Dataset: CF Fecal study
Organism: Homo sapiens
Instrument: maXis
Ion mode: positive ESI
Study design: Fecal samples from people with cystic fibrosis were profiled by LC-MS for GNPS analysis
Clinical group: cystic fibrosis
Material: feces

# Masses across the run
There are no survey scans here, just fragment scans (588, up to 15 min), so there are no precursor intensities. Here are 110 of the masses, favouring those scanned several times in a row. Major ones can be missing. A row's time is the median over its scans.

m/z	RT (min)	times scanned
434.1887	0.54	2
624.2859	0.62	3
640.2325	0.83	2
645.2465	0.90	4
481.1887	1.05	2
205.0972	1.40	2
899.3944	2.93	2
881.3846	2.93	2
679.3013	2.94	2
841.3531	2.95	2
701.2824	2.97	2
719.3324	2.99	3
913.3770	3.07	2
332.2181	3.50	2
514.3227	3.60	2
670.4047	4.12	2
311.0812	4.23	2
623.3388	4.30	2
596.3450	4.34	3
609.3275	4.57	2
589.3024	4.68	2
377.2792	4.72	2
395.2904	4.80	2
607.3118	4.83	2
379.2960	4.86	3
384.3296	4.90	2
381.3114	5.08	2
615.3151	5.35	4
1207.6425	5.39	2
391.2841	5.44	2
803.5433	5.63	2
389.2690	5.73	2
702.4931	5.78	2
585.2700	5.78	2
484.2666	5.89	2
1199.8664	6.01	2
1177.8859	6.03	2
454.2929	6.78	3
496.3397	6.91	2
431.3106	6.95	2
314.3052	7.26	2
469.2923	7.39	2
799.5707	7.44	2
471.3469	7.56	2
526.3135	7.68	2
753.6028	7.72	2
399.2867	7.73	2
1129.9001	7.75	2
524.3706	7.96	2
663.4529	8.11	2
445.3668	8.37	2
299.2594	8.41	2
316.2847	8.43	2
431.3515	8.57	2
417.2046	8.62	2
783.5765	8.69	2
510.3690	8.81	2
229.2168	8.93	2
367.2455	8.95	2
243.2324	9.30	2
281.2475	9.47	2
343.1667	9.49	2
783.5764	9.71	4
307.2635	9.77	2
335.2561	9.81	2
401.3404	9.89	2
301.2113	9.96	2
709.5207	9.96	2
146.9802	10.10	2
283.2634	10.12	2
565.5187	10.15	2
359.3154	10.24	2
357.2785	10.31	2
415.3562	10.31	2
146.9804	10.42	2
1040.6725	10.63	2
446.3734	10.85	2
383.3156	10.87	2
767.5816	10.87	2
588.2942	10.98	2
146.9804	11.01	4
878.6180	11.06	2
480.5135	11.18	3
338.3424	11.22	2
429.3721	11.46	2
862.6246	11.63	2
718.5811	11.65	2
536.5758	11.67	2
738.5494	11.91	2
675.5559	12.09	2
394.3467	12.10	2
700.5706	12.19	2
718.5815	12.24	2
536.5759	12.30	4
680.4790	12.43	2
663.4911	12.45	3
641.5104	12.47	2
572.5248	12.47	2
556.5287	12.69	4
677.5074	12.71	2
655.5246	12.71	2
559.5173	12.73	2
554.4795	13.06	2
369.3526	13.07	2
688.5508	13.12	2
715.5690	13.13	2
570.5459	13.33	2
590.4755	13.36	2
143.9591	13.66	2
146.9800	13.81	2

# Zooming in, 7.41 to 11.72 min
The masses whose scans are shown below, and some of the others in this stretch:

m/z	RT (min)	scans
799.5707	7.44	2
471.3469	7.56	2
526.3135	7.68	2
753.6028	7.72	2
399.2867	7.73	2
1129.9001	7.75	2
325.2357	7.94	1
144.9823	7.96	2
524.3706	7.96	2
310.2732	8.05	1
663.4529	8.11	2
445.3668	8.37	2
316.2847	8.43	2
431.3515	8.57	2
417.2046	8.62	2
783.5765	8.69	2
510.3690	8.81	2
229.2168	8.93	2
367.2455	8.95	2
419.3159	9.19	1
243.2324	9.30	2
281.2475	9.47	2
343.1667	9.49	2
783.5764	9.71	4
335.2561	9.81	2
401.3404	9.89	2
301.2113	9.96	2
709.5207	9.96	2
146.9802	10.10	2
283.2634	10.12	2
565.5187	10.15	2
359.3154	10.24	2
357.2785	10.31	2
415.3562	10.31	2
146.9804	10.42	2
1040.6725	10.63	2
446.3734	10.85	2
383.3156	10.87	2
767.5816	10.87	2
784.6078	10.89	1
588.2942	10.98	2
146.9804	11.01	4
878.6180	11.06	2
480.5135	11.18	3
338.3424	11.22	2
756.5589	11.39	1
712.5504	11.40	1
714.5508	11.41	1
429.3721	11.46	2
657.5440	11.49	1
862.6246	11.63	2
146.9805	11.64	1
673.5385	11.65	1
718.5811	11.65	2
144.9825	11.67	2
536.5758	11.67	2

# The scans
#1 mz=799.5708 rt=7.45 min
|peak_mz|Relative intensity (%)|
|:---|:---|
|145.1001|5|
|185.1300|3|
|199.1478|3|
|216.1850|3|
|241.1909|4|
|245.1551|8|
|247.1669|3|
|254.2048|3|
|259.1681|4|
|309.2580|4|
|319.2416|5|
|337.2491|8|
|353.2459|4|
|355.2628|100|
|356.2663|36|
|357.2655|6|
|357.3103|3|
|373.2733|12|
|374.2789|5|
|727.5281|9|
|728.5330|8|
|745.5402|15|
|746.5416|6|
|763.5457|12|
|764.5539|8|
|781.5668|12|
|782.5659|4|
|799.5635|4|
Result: [M+H]+ of C48H78O9; a weak lead is CC(CCC(=O)OC1CCC2(C)C(C1)CC(O)C1C2CC(O)C2(C)C(C(C)CCC(=O)O)CCC12)C1CCC2C3C(O)CC4CC(O)CCC4(C)C3CC(O)C12C or something close to it.
Candidates for C48H78O9 [M+H]+, with the chance of each:
- CC(CCC(=O)OC1CCC2(C)C(C1)CC(O)C1C2CC(O)C2(C)C(C(C)CCC(=O)O)CCC12)C1CCC2C3C(O)CC4CC(O)CCC4(C)C3CC(O)C12C 0.30
- CC(CCC(=O)OC(=O)CCC(C)C1CCC2C3C(O)CC4CC(O)CCC4(C)C3CC(O)C12C)C1CCC2C3C(O)CC4CC(O)CCC4(C)C3CC(O)C12C 0.07
- other 0.63
Peak formulas, by exact mass:
- 259.1681 = C17H23O2+
- 319.2416 = C24H31+
- 353.2459 = C24H33O2+
- 355.2628 = C24H35O2+
- 373.2733 = C24H37O3+
- 727.5281 = C48H71O5+
- 745.5402 = C48H73O6+
- 799.5635 = precursor

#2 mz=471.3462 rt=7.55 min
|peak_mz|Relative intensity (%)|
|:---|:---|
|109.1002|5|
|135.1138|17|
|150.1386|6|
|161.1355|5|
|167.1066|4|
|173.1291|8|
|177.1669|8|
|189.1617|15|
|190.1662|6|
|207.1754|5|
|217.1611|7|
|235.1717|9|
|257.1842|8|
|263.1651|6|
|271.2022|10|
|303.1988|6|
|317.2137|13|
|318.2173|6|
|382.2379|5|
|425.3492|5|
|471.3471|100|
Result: Composition C30H47O4+; not identified further.

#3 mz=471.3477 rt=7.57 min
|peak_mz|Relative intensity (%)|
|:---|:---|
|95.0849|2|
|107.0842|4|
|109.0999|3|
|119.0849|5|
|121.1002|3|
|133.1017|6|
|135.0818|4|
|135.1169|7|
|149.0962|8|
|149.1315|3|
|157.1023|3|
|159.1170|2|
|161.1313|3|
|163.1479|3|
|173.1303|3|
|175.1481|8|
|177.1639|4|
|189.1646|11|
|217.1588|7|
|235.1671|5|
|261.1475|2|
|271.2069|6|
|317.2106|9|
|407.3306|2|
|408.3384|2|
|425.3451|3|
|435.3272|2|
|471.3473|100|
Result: Formula C30H46O4, ion [M+H]+. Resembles enoxolone (CC1(C(=O)O)CCC2(C)CCC3(C)C(=CC(=O)C4C5(C)CCC(O)C(C)(C)C5CCC43C)C2C1) but not peak for peak; possibly an isomer. Ambiguous: CC1(C(=O)O)CCC2(C)CCC3(C)C(=C2C1)CC(=O)C1C2(C)CCC(O)C(C)(C)C2CCC13C fits too. Class: Lipids and lipid-like molecules > Prenol lipids.
Peak formulas, by exact mass:
- 95.0849 = C7H11+
- 119.0849 = C9H11+
- 121.1002 = C9H13+
- 133.1017 = C10H13+
- 135.1169 = C10H15+
- 149.0962 = C10H13O+
- 149.1315 = C11H17+
- 159.1170 = C12H15+
- 175.1481 = C13H19+
- 177.1639 = C13H21+
- 189.1646 = C14H21+
- 217.1588 = C15H21O+
- 271.2069 = C19H27O+
- 317.2106 = C20H29O3+
- 407.3306 = C29H43O+
- 435.3272 = C30H43O2+
- 471.3473 = precursor

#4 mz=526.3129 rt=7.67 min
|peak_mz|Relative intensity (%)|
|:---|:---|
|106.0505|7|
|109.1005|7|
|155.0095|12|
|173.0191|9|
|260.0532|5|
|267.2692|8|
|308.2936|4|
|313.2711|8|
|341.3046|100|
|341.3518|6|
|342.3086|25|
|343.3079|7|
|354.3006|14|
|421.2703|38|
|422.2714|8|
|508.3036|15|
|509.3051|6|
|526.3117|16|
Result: Likely the lipid LPS 18:0 (C24H48NO9P, [M+H]+).
Peak formulas, by exact mass:
- 106.0505 = C3H8NO3+
- 109.1005 = C8H13+
- 155.0095 = C3H8O5P+
- 260.0532 = C6H15NO8P+
- 267.2692 = C18H35O+
- 341.3046 = C21H41O3+
- 354.3006 = C21H40NO3+
- 421.2703 = C21H42O6P+
- 508.3036 = C24H47NO8P+
- 526.3117 = precursor

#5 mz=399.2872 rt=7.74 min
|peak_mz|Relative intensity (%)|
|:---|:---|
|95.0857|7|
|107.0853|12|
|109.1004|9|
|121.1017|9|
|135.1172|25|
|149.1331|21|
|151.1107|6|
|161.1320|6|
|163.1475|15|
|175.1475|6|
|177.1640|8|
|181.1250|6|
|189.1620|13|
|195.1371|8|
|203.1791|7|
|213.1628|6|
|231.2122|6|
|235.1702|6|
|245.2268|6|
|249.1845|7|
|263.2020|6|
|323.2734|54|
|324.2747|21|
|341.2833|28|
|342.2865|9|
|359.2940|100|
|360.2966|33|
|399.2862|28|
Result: [M+Na]+ of C24H40O3; probably Lithocholic acid, CC(CCC(=O)O)C1CCC2C3CCC4CC(O)CCC4(C)C3CCC12C or a near isomer. Class: Steroids and steroid derivatives.
Candidates for C24H40O3 [M+Na]+, with the chance of each:
- Lithocholic acid, CC(CCC(=O)O)C1CCC2C3CCC4CC(O)CCC4(C)C3CCC12C 0.49
- CC(CCC(=O)O)C1CCC2C3CCC4CCCCC4(C)C3C(O)CC12C 0.10
- 7alpha-Hydroxy-5beta-cholan-24-oic Acid, CC(CCC(=O)O)C1CCC2C3C(O)CC4CCCCC4(C)C3CCC12C 0.09
- CC(CCC(=O)O)C1CCC2C3CC(O)C4CCCCC4(C)C3CCC12C 0.04
- CC(CCC(=O)O)C1CCC2C3CCC4CC(O)CCC4C3CCCC12C 0.04
- other 0.24
Peak formulas, by exact mass:
- 95.0857 = C7H11+
- 107.0853 = C8H11+
- 109.1004 = C8H13+
- 121.1017 = C9H13+
- 135.1172 = C10H15+
- 149.1331 = C11H17+
- 151.1107 = C10H15O+
- 161.1320 = C12H17+
- 163.1475 = C12H19+
- 175.1475 = C13H19+
- 177.1640 = C13H21+
- 195.1371 = C12H19O2+
- 203.1791 = C15H23+
- 213.1628 = C16H21+
- 235.1702 = C15H23O2+
- 245.2268 = C18H29+
- 249.1845 = C16H25O2+
- 323.2734 = C24H35+
- 359.2940 = C24H39O2+
- 399.2862 = precursor

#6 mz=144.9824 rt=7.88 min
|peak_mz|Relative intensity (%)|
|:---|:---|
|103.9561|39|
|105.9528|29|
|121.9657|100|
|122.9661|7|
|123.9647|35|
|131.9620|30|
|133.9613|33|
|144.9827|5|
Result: Reads as inorganic or metal-containing ion.

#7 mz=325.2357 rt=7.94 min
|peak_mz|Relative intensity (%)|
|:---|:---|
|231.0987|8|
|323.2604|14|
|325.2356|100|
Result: Composition C17H34NaO4+; not identified further. Another ion of the same compound would help confirm this.

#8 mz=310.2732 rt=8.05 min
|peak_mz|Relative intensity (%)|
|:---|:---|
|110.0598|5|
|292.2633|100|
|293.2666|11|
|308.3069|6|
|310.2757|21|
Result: Composition C19H36NO2+; not identified further.
Peak formulas, by exact mass:
- 110.0598 = C6H8NO+
- 292.2633 = C19H34NO+
- 310.2757 = precursor

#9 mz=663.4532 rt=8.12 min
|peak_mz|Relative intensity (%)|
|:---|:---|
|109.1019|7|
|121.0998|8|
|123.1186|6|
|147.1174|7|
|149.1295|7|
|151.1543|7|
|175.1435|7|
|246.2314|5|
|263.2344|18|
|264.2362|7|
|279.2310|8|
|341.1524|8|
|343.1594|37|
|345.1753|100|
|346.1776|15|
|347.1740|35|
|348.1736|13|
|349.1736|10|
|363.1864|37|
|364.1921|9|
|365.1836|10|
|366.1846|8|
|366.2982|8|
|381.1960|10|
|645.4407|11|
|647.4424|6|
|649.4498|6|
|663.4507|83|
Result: Precursor loses H2O to 645.4407. Low-mass fragments fit 147.1174 C11H15+, 109.1019 C8H13+.

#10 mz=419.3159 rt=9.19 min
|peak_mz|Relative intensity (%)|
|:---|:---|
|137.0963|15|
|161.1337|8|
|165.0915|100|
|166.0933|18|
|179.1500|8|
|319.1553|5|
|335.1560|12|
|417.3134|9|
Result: Formula candidates: C26H43O4+, score 0.61. Top candidate: [M+H]+ of C26H42O4. If C26H43O4+: fragments: 165.0915 C10H13O2+, 137.0963 C9H13O+.

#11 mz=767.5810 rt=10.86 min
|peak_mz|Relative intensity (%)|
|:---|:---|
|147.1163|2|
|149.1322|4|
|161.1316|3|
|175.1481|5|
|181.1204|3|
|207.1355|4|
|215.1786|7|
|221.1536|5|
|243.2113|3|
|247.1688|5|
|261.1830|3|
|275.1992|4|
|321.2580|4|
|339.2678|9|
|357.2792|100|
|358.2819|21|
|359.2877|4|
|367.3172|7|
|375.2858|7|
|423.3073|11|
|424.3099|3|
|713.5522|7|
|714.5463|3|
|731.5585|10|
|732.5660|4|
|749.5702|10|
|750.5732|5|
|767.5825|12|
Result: Composition C48H79O7+; not identified further. Class: Steroids and steroid derivatives.
Peak formulas, by exact mass:
- 149.1322 = C11H17+
- 175.1481 = C13H19+
- 215.1786 = C16H23+
- 221.1536 = C14H21O2+
- 247.1688 = C16H23O2+
- 275.1992 = C18H27O2+
- 339.2678 = C24H35O+
- 357.2792 = C24H37O2+
- 713.5522 = C48H73O4+
- 731.5585 = C48H75O5+
- 749.5702 = C48H77O6+
- 767.5825 = precursor

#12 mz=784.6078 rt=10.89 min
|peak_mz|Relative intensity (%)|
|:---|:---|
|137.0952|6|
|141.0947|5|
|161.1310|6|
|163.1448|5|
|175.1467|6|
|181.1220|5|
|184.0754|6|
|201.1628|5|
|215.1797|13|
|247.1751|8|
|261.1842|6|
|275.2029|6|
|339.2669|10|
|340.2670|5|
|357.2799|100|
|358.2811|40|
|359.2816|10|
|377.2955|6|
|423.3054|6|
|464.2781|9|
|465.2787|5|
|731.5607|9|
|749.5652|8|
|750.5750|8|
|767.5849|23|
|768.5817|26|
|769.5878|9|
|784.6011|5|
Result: [M+NH4]+ of C48H78O7; probably CC(CCC(=O)O)C1CCC2C3C(O)CC4CC(OC(=O)CCC(C)C5CCC6C7CCC8CC(O)CCC8(C)C7CC(O)C56C)CCC4(C)C3CCC12C or a near isomer. Class: Steroids and steroid derivatives.
Candidates for C48H78O7 [M+NH4]+, with the chance of each:
- CC(CCC(=O)O)C1CCC2C3C(O)CC4CC(OC(=O)CCC(C)C5CCC6C7CCC8CC(O)CCC8(C)C7CC(O)C56C)CCC4(C)C3CCC12C 0.19
- CC(CCC(=O)OC1CCC2(C)C(C1)CC(O)C1C2CCC2(C)C(C(C)CCC(=O)O)CCC12)C1CCC2C3C(O)CC4CC(O)CCC4(C)C3CCC12C 0.12
- CC(CCC(=O)OC1CC2CC(O)CCC2(C)C2CCC3(C)C(C(C)CCC(=O)O)CCC3C12)C1CCC2C3C(O)CC4CC(O)CCC4(C)C3CCC12C 0.04
- CC(CCC(=O)OC(=O)CCC(C)C1CCC2C3C(O)CC4CC(O)CCC4(C)C3CCC12C)C1CCC2C3C(O)CC4CC(O)CCC4(C)C3CCC12C 0.04
- CC(CCC(=O)OC1CCC2(C)C(CCC3C2CC(O)C2(C)C(C(C)CCC(=O)O)CCC32)C1)C1CCC2C3CCC4CC(O)CCC4(C)C3CC(O)C12C 0.03
- other 0.58
Peak formulas, by exact mass:
- 137.0952 = C9H13O+
- 181.1220 = C11H17O2+
- 184.0754 = C12H10NO+
- 201.1628 = C15H21+
- 215.1797 = C16H23+
- 261.1842 = C17H25O2+
- 339.2669 = C24H35O+
- 357.2799 = C24H37O2+
- 423.3054 = C32H39+
- 731.5607 = C48H75O5+
- 767.5849 = C48H79O7+
- 784.6011 = precursor

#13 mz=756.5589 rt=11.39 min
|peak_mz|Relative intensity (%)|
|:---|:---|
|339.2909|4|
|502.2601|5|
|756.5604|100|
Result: [M+Na]+ of HexCer 34:0;O4, C40H79NO10. Another ion of the same compound would help confirm this.
Peak formulas, by exact mass:
- 339.2909 = C21H39O3+
- 502.2601 = C22H41NNaO10+
- 756.5604 = precursor

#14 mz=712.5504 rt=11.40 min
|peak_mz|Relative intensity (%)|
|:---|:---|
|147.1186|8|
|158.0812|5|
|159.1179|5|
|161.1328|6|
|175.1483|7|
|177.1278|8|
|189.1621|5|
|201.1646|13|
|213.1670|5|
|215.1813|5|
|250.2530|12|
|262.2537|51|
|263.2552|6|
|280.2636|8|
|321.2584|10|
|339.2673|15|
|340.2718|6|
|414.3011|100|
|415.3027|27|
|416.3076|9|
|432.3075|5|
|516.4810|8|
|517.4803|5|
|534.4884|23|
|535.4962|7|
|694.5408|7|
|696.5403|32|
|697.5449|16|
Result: C44H74NO6+; most likely C44H73NO6 as [M+H]+. No structure assigned. Class: Steroids and steroid derivatives.
Candidates for C44H73NO6 [M+H]+, with the chance of each:
- CCCCCC=CCC=CCCCCCCCC(=O)OC1CCC2(C)C(CCC3C2CC(O)C2(C)C(C(C)CCC(=O)NCC(=O)O)CCC32)C1 0.24
- CCCCCC=CCC=CCCCCCCCC(=O)OC1CCC2(C)C(C1)CC(O)C1C2CCC2(C)C(C(C)CCC(=O)NCC(=O)O)CCC12 (in silico) 0.11
- other 0.65
Peak formulas, by exact mass:
- 158.0812 = C7H12NO3+
- 161.1328 = C12H17+
- 175.1483 = C13H19+
- 177.1278 = C12H17O+
- 201.1646 = C15H21+
- 250.2530 = C17H32N+
- 262.2537 = C18H32N+
- 280.2636 = C18H34NO+
- 321.2584 = C24H33+
- 339.2673 = C24H35O+
- 414.3011 = C26H40NO3+
- 517.4803 = C31H65O5+
- 534.4884 = C34H64NO3+
- 694.5408 = C44H72NO5+

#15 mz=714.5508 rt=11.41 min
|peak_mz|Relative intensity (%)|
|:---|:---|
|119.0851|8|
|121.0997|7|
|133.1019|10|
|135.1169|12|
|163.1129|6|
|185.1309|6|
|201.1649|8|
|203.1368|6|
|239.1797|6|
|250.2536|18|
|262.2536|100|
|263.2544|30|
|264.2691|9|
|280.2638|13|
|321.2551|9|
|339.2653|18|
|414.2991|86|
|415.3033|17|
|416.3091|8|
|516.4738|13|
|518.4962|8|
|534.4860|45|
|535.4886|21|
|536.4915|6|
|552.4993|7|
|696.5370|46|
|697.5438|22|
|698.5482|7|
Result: Tentatively the lipid HexCer 34:2;O3 (C40H75NO9, [M+H]+).
Peak formulas, by exact mass:
- 119.0851 = C9H11+
- 133.1019 = C10H13+
- 135.1169 = C10H15+
- 239.1797 = C18H23+
- 250.2536 = C17H32N+
- 262.2536 = C18H32N+
- 264.2691 = C18H34N+
- 280.2638 = C18H34NO+
- 534.4860 = C34H64NO3+
- 552.4993 = C34H66NO4+
- 696.5370 = C40H74NO8+

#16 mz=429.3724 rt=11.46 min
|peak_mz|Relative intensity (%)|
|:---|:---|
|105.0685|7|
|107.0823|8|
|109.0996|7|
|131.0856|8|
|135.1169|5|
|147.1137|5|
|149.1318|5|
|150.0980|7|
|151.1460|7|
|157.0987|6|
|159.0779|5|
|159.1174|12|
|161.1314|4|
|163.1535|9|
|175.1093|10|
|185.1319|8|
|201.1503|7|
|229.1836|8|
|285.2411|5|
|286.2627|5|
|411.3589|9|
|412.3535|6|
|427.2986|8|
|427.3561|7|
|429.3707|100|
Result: Composition C29H49O2+; not identified further.

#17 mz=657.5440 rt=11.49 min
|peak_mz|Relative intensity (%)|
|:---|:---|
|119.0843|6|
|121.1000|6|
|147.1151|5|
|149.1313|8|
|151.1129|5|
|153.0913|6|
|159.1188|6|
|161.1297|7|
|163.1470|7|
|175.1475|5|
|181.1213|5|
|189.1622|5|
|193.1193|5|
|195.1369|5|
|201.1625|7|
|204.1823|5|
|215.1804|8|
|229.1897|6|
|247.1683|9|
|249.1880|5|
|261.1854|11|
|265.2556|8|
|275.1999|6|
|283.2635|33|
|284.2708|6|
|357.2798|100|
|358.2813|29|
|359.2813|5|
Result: C42H73O5+; most likely C42H72O5 as [M+H]+. No structure assigned. Class: Steroids and steroid derivatives.
Peak formulas, by exact mass:
- 153.0913 = C9H13O2+
- 175.1475 = C13H19+
- 181.1213 = C11H17O2+
- 195.1369 = C12H19O2+
- 201.1625 = C15H21+
- 215.1804 = C16H23+
- 247.1683 = C16H23O2+
- 261.1854 = C17H25O2+
- 275.1999 = C18H27O2+
- 283.2635 = C18H35O2+
- 357.2798 = C24H37O2+

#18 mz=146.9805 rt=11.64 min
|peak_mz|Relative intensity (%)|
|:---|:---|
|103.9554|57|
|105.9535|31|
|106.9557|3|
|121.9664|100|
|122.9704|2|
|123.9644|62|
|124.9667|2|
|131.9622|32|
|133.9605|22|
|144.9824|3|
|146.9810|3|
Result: Reads as inorganic or metal-containing ion.

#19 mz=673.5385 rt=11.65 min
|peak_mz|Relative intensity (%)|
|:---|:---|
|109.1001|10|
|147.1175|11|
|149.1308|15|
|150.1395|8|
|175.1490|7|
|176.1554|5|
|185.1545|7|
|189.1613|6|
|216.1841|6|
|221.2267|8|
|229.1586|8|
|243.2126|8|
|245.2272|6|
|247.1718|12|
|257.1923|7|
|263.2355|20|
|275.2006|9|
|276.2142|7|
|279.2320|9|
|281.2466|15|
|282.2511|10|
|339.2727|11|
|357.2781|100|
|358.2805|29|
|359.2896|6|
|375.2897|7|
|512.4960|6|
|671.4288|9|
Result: [M+H]+ of C42H72O6; a weak lead is CCCCCCCCC=CCCCCCCCC(=O)OC1CCC2(C)C(C1)CC(O)C1C2CC(O)C2(C)C(C(C)CCC(=O)O)CCC12 or something close to it. Class: Steroids and steroid derivatives.
Peak formulas, by exact mass:
- 109.1001 = C8H13+
- 147.1175 = C11H15+
- 175.1490 = C13H19+
- 185.1545 = C11H21O2+
- 221.2267 = C16H29+
- 229.1586 = C16H21O+
- 245.2272 = C18H29+
- 263.2355 = C18H31O+
- 275.2006 = C18H27O2+
- 279.2320 = C18H31O2+
- 281.2466 = C18H33O2+
- 357.2781 = C24H37O2+
- 375.2897 = C24H39O3+

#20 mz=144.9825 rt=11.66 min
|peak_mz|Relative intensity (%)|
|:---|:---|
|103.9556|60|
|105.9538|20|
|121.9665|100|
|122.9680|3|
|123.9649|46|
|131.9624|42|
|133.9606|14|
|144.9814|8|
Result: Reads as inorganic or metal-containing ion.

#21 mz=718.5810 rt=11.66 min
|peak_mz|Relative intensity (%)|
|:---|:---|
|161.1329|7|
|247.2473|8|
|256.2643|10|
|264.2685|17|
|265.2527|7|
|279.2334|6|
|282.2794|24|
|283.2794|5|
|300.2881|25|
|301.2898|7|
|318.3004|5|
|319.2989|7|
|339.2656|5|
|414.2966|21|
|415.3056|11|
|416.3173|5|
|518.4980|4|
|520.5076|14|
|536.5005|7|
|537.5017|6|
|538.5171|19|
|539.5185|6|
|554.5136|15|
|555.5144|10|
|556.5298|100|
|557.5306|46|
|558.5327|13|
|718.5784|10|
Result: C40H80NO9+; most likely C40H79NO9 as [M+H]+. No structure assigned.
Peak formulas, by exact mass:
- 161.1329 = C12H17+
- 256.2643 = C16H34NO+
- 264.2685 = C18H34N+
- 265.2527 = C18H33O+
- 282.2794 = C18H36NO+
- 300.2881 = C18H38NO2+
- 318.3004 = C18H40NO3+
- 319.2989 = C22H39O+
- 415.3056 = C23H43O6+
- 520.5076 = C34H66NO2+
- 536.5005 = C34H66NO3+
- 537.5017 = C38H65O+
- 538.5171 = C34H68NO3+
- 554.5136 = C34H68NO4+
- 555.5144 = C38H67O2+
- 556.5298 = C34H70NO4+
- 718.5784 = precursor

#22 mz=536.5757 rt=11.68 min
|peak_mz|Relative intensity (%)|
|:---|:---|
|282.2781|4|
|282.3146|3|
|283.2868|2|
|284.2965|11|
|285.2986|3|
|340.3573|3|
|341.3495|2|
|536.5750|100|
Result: Composition C36H74NO+; not identified further.

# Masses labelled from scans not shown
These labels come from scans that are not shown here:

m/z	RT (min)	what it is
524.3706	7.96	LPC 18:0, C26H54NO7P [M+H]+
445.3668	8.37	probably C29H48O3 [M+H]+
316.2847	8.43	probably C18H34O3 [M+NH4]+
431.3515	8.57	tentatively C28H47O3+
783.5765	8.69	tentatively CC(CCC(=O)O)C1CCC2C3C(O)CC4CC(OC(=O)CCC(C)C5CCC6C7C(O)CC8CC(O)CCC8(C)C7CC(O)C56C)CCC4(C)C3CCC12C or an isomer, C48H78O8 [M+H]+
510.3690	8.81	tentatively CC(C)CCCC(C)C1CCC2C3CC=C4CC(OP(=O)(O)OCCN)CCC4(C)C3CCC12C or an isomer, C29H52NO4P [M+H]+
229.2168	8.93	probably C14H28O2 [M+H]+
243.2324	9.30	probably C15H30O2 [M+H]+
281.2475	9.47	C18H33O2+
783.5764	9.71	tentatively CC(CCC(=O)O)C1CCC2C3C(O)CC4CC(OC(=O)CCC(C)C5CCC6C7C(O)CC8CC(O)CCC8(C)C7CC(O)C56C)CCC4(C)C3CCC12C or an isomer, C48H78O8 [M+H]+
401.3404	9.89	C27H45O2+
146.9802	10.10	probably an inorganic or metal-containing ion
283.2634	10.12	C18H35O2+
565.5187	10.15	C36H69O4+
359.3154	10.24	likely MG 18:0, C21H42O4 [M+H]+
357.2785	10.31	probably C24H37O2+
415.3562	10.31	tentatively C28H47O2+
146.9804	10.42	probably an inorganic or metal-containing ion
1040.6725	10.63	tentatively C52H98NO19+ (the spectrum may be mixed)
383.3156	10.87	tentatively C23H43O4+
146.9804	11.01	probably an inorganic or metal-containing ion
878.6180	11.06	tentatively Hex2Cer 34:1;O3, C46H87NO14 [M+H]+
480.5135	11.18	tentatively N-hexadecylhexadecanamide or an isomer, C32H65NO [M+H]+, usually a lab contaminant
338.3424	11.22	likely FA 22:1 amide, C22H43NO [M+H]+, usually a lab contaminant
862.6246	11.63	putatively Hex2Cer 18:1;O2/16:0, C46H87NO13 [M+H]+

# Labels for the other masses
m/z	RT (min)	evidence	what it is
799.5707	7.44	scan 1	tentatively CC(CCC(=O)OC1CCC2(C)C(C1)CC(O)C1C2CC(O)C2(C)C(C(C)CCC(=O)O)CCC12)C1CCC2C3C(O)CC4CC(O)CCC4(C)C3CC(O)C12C or an isomer, C48H78O9 [M+H]+
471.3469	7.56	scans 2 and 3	tentatively enoxolone or an isomer, C30H46O4 [M+H]+
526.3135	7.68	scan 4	likely LPS 18:0, C24H48NO9P [M+H]+
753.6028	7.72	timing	probably [2M+H]+ of the molecule that gives 399.2867 (likely Lithocholic acid or an isomer)
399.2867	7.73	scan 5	likely Lithocholic acid or an isomer, C24H40O3 [M+Na]+
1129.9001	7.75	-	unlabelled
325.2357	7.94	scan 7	probably C17H34NaO4+
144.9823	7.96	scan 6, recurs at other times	probably an inorganic or metal-containing ion (perhaps background, or a peak's tail)
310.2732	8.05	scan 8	C19H36NO2+
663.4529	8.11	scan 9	unlabelled
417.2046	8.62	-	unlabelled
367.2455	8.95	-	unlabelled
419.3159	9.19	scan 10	unlabelled
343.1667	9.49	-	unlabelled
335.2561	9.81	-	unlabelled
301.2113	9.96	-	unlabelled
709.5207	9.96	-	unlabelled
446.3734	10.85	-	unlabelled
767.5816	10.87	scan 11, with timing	probably [M+H]+ of the molecule that gives 784.6078 (C48H78O7)
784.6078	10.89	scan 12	likely CC(CCC(=O)O)C1CCC2C3C(O)CC4CC(OC(=O)CCC(C)C5CCC6C7CCC8CC(O)CCC8(C)C7CC(O)C56C)CCC4(C)C3CCC12C or an isomer, C48H78O7 [M+NH4]+
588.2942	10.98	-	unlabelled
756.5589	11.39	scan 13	likely HexCer 34:0;O4, C40H79NO10 [M+Na]+
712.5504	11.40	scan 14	probably C44H73NO6 [M+H]+
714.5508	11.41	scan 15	tentatively HexCer 34:2;O3, C40H75NO9 [M+H]+
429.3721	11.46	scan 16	probably C29H49O2+
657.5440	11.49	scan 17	probably C42H72O5 [M+H]+
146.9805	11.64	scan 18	probably an inorganic or metal-containing ion
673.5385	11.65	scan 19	tentatively CCCCCCCCC=CCCCCCCCC(=O)OC1CCC2(C)C(C1)CC(O)C1C2CC(O)C2(C)C(C(C)CCC(=O)O)CCC12 or an isomer, C42H72O6 [M+H]+
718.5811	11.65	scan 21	probably C40H79NO9 [M+H]+
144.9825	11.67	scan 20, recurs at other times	probably an inorganic or metal-containing ion (perhaps background, or a peak's tail)
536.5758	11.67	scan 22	probably C36H74NO+

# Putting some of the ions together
- At 7.73 min, 2 masses probably come from one molecule, likely Lithocholic acid or an isomer (C24H40O3): 399.2867 [M+Na]+ and 753.6028 [2M+H]+.
- At 10.89 min, 2 masses probably come from one molecule, likely CC(CCC(=O)O)C1CCC2C3C(O)CC4CC(OC(=O)CCC(C)C5CCC6C7CCC8CC(O)CCC8(C)C7CC(O)C56C)CCC4(C)C3CCC12C or an isomer (C48H78O7): 784.6078 [M+NH4]+ and 767.5816 [M+H]+.